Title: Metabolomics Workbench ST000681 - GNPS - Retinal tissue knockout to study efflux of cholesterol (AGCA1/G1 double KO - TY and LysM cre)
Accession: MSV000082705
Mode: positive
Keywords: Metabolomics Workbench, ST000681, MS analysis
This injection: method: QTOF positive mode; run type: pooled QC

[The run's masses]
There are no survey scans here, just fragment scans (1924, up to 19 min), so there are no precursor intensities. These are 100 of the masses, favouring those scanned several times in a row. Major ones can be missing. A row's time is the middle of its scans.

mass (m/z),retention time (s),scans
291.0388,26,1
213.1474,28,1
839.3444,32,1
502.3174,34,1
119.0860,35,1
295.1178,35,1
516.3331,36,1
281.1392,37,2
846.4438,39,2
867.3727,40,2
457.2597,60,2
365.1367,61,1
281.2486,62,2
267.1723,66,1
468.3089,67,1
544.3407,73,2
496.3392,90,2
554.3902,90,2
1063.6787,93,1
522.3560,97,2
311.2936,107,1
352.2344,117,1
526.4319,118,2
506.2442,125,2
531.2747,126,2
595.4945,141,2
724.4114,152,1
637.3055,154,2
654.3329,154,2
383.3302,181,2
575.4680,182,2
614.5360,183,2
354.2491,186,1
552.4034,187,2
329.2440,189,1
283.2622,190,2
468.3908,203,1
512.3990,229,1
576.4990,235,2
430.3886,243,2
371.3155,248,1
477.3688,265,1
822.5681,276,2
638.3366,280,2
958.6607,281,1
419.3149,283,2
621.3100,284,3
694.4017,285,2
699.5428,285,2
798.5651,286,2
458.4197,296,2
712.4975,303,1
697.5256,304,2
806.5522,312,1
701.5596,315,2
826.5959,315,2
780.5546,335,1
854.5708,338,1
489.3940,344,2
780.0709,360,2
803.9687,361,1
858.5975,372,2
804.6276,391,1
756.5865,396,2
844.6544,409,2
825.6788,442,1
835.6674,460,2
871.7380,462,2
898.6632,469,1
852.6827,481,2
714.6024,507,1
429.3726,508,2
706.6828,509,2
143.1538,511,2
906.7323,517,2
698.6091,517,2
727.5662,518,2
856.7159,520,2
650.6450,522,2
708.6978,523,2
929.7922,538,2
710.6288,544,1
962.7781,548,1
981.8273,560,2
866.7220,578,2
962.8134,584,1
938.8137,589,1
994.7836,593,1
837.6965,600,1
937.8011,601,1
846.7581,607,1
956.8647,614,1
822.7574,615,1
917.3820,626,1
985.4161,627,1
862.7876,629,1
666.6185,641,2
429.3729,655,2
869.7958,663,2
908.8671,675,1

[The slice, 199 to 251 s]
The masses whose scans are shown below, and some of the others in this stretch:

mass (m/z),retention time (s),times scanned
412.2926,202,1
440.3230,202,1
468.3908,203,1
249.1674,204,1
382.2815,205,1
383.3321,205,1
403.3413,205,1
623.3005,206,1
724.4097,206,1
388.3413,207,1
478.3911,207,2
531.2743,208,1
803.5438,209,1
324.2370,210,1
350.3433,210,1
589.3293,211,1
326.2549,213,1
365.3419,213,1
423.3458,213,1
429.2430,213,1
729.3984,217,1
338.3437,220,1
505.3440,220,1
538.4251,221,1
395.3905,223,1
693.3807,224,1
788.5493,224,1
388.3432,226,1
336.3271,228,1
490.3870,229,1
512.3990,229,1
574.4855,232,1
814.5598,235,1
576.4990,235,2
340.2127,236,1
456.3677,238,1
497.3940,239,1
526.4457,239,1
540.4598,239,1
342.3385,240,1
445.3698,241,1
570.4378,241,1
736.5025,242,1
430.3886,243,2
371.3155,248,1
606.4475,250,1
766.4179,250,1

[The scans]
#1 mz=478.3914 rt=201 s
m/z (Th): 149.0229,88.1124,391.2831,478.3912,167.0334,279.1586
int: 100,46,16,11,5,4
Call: Tentative composition C29H52NO4+. (p = 0.83).
Peaks: 88.1124: C5H14N+; 149.0229: C8H5O3+; 167.0334: C8H7O4+; 391.2831: C24H39O4+ loss of C5H13N; 478.3912: precursor

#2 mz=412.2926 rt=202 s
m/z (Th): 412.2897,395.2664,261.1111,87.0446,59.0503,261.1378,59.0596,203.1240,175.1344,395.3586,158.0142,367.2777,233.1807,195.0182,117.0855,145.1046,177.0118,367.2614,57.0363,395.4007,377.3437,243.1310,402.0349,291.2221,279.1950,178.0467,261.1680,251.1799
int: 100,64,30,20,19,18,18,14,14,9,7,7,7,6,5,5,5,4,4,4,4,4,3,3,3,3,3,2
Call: Precursor loses NH3 to 395.2664. Small ions: 87.0446 C4H7O2+, 59.0596 C2H7N2+. Formula candidates: C20H38N5O4+, score 0.15.

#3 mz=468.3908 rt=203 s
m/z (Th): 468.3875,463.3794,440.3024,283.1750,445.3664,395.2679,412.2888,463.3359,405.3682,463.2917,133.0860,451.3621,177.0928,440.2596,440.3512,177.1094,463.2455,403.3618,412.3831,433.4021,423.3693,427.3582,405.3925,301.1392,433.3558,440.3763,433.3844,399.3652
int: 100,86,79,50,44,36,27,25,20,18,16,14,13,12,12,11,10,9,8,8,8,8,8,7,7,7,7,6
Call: Tentative composition C24H54NO7+. Much of the strong signal is not assigned to this ion.

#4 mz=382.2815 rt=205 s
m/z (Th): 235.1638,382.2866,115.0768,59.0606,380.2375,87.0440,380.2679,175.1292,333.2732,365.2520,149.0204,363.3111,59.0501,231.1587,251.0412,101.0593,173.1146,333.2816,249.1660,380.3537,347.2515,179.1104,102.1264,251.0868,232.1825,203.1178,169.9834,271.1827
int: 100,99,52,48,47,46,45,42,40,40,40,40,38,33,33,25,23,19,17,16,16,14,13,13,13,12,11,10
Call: Precursor loses NH3 to 365.2520. Small ions: 87.0440 C4H7O2+, 59.0606 C2H7N2+, 59.0501 C3H7O+.

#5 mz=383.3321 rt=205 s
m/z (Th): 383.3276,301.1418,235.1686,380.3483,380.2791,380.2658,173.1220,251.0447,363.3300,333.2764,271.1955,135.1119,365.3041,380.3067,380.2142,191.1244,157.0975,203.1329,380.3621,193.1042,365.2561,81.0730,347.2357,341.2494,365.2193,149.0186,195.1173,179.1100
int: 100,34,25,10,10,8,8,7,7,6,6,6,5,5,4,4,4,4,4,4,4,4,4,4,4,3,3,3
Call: Small ions: 135.1119 C5H15N2O2+.

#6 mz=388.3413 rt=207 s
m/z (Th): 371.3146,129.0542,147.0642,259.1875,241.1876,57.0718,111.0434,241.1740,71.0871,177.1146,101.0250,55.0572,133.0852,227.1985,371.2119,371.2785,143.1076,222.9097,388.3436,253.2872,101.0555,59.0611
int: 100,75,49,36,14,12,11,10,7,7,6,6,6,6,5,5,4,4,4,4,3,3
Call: [M+NH4]+ of C22H42O4, probably Di(2-ethylhexyl) adipate, CCCCC(CC)COC(=O)CCCCC(=O)OCC(CC)CCCC. (p = 0.82). Likely class: Fatty Acyls.
Peaks: 111.0434: C6H7O2+; 129.0542: C6H9O3+; 143.1076: C8H15O2+; 147.0642: C6H11O4+; 371.3146: C22H43O4+ loss of NH3; 388.3436: precursor
Candidates for C22H42O4 [M+NH4]+, with the chance of each: Di(2-ethylhexyl) adipate, CCCCC(CC)COC(=O)CCCCC(=O)OCC(CC)CCCC: 0.82; Dioctyl adipate, CCCCCCCCOC(=O)CCCCC(=O)OCCCCCCCC: 0.07; not listed: 0.11

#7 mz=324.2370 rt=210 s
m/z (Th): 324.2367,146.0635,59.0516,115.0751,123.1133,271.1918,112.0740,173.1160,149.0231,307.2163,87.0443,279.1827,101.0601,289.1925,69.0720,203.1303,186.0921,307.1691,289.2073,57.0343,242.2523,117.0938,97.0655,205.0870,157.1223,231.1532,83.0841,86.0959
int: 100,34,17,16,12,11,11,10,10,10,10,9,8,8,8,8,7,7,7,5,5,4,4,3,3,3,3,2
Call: Small ions: 101.0601 C5H9O2+, 97.0655 C6H9O+, 87.0443 C4H7O2+, 86.0959 C5H12N+, 57.0343 C3H5O+.

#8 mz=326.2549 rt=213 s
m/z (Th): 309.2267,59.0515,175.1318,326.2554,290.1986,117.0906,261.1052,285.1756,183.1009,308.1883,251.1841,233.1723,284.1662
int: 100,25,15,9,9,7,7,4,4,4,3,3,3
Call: Precursor loses NH3 to 309.2267.

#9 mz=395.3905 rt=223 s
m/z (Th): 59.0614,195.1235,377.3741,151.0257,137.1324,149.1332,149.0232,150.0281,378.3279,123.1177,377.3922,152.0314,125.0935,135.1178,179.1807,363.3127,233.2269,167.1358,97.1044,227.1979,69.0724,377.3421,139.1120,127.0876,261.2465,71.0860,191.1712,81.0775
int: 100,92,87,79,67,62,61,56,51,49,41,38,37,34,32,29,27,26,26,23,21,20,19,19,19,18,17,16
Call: Small ions: 149.1332 C11H17+, 139.1120 C9H15O+, 137.1324 C10H17+, 127.0876 C6H11N2O+, 123.1177 C9H15+, 71.0860 C5H11+, 59.0614 C2H7N2+.

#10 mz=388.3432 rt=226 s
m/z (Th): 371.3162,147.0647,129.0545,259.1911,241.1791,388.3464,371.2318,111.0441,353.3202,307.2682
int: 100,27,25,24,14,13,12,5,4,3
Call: Ion formula C22H46NO4+; adduct and structure open. (p = 1.00).
Peaks: 111.0441: C6H7O2+; 129.0545: C6H9O3+; 147.0647: C6H11O4+; 259.1911: C14H27O4+; 371.3162: C22H43O4+ loss of NH3

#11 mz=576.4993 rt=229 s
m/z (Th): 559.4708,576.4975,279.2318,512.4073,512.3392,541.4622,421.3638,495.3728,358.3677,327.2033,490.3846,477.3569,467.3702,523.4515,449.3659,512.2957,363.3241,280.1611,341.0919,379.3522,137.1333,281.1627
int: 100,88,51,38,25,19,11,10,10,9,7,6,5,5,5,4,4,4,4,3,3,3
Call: Likely formula C36H62O4 ([M+NH4]+, ion C36H66NO4+). A better scan would help confirm this. (p = 0.91).
Peaks: 279.2318: C18H31O2+; 358.3677: C22H48NO2+; 523.4515: C36H59O2+ loss of 2 H2O + NH3; 541.4622: C36H61O3+ loss of H2O + NH3; 559.4708: C36H63O4+ loss of NH3; 576.4975: precursor

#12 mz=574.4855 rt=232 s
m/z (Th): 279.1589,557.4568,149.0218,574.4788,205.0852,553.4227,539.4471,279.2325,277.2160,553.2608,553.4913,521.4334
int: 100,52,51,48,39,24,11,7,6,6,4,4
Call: Tentative composition C36H64NO4+. (p = 0.65).
Peaks: 205.0852: C12H13O3+; 277.2160: C18H29O2+; 279.1589: C16H23O4+; 279.2325: C18H31O2+; 539.4471: C36H59O3+ loss of H2O + NH3; 557.4568: C36H61O4+ loss of NH3; 574.4788: precursor

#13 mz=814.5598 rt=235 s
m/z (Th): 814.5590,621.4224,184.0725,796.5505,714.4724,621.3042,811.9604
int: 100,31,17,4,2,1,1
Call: Tentative composition C44H81NO10P+.

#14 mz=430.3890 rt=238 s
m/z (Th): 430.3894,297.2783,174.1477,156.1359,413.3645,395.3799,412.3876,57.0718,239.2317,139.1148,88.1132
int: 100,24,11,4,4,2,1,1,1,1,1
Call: Formula candidates: C25H52NO4+, score 0.86. If C25H52NO4+: assigned ions: 413.3645 C25H49O4+, 297.2783 C19H37O2+, 174.1477 C9H20NO2+.

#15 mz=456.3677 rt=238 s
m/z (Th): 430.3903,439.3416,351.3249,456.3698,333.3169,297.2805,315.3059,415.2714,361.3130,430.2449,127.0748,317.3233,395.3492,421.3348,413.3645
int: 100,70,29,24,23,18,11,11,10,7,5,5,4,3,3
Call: Likely formula C26H46O5 ([M+NH4]+, ion C26H50NO5+). A better scan would help confirm this. (p = 0.83).
Peaks: 127.0748: C7H11O2+; 297.2805: C19H37O2+; 315.3059: C23H39+; 333.3169: C23H41O+; 351.3249: C23H43O2+; 395.3492: C25H47O3+ loss of CH3NO2; 439.3416: C26H47O5+ loss of NH3; 456.3698: precursor
Candidates for C26H46O5 [M+NH4]+, with the chance of each: CCCCCCCCCCCCCCCCCC=C1CC(CO)(COC(C)=O)OC1=O: 0.37; not listed: 0.63

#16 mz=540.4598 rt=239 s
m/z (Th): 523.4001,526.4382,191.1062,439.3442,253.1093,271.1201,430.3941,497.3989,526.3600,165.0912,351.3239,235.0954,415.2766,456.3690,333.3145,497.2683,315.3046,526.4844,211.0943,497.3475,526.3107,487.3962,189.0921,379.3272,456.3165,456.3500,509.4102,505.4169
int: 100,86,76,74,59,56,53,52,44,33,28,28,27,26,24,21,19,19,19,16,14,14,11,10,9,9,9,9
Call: Unassigned.

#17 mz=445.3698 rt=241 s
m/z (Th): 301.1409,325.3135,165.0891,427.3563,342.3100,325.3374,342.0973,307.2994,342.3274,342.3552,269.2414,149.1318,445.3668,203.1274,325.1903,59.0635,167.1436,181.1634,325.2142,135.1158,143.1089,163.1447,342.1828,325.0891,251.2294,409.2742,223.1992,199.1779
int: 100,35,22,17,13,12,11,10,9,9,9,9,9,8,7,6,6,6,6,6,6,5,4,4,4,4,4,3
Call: Tentative composition C29H49O3+. The call may need more than this one scan. Much of the strong signal is not assigned to this ion.

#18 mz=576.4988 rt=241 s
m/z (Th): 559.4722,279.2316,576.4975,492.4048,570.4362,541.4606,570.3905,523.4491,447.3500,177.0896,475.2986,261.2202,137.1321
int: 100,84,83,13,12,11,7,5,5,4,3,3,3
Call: Ion formula C36H66NO4+; adduct and structure open. (p = 1.00).
Peaks: 177.0896: C11H13O2+; 279.2316: C18H31O2+; 492.4048: C30H54NO4+ loss of C6H12; 523.4491: C36H59O2+ loss of 2 H2O + NH3; 541.4606: C36H61O3+ loss of H2O + NH3; 559.4722: C36H63O4+ loss of NH3; 576.4975: precursor

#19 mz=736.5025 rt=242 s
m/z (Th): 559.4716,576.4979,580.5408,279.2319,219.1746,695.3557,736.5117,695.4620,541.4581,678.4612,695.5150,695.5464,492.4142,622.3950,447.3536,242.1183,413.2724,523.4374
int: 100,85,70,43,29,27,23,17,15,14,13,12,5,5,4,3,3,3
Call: Formula candidates: C41H70NO10+, score 0.17.

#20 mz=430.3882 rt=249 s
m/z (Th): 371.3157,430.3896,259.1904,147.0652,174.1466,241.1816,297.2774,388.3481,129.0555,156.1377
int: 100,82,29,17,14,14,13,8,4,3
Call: Formula candidates: C25H52NO4+, score 0.59. If C25H52NO4+: fragments: 371.3157 C22H43O4+, 297.2774 C19H37O2+, 259.1904 C14H27O4+, 147.0652 C6H11O4+.

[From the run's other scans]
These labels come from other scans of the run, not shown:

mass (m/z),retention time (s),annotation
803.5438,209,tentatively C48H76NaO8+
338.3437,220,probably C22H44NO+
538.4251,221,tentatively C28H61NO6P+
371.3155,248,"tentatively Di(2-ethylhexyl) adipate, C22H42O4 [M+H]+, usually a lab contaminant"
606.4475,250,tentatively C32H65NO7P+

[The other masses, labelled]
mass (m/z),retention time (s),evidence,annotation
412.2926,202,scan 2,unknown
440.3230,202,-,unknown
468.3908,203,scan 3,tentatively C24H54NO7+ (the spectrum may be mixed)
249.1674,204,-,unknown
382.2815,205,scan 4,unknown
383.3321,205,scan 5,unknown
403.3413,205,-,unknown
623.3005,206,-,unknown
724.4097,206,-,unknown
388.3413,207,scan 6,"likely Di(2-ethylhexyl) adipate, C22H42O4 [M+NH4]+, usually a lab contaminant"
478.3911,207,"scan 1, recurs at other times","tentatively C29H52NO4+ (perhaps background, or a peak's tail)"
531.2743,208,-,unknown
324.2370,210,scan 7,unknown
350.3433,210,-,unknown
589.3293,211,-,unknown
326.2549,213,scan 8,unknown
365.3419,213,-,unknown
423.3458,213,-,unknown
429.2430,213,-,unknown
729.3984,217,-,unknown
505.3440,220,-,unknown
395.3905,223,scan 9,unknown
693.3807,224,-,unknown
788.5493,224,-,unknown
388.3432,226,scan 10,C22H46NO4+
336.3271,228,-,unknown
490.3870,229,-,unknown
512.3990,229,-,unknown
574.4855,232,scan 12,tentatively C36H64NO4+
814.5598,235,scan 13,tentatively C44H81NO10P+
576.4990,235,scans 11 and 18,probably C36H62O4 [M+NH4]+
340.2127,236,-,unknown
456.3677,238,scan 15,probably C26H46O5 [M+NH4]+
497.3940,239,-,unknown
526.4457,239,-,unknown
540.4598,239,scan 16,unknown
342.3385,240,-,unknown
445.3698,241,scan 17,tentatively C29H49O3+ (the spectrum may be mixed)
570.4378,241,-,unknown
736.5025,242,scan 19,unknown
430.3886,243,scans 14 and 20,unknown
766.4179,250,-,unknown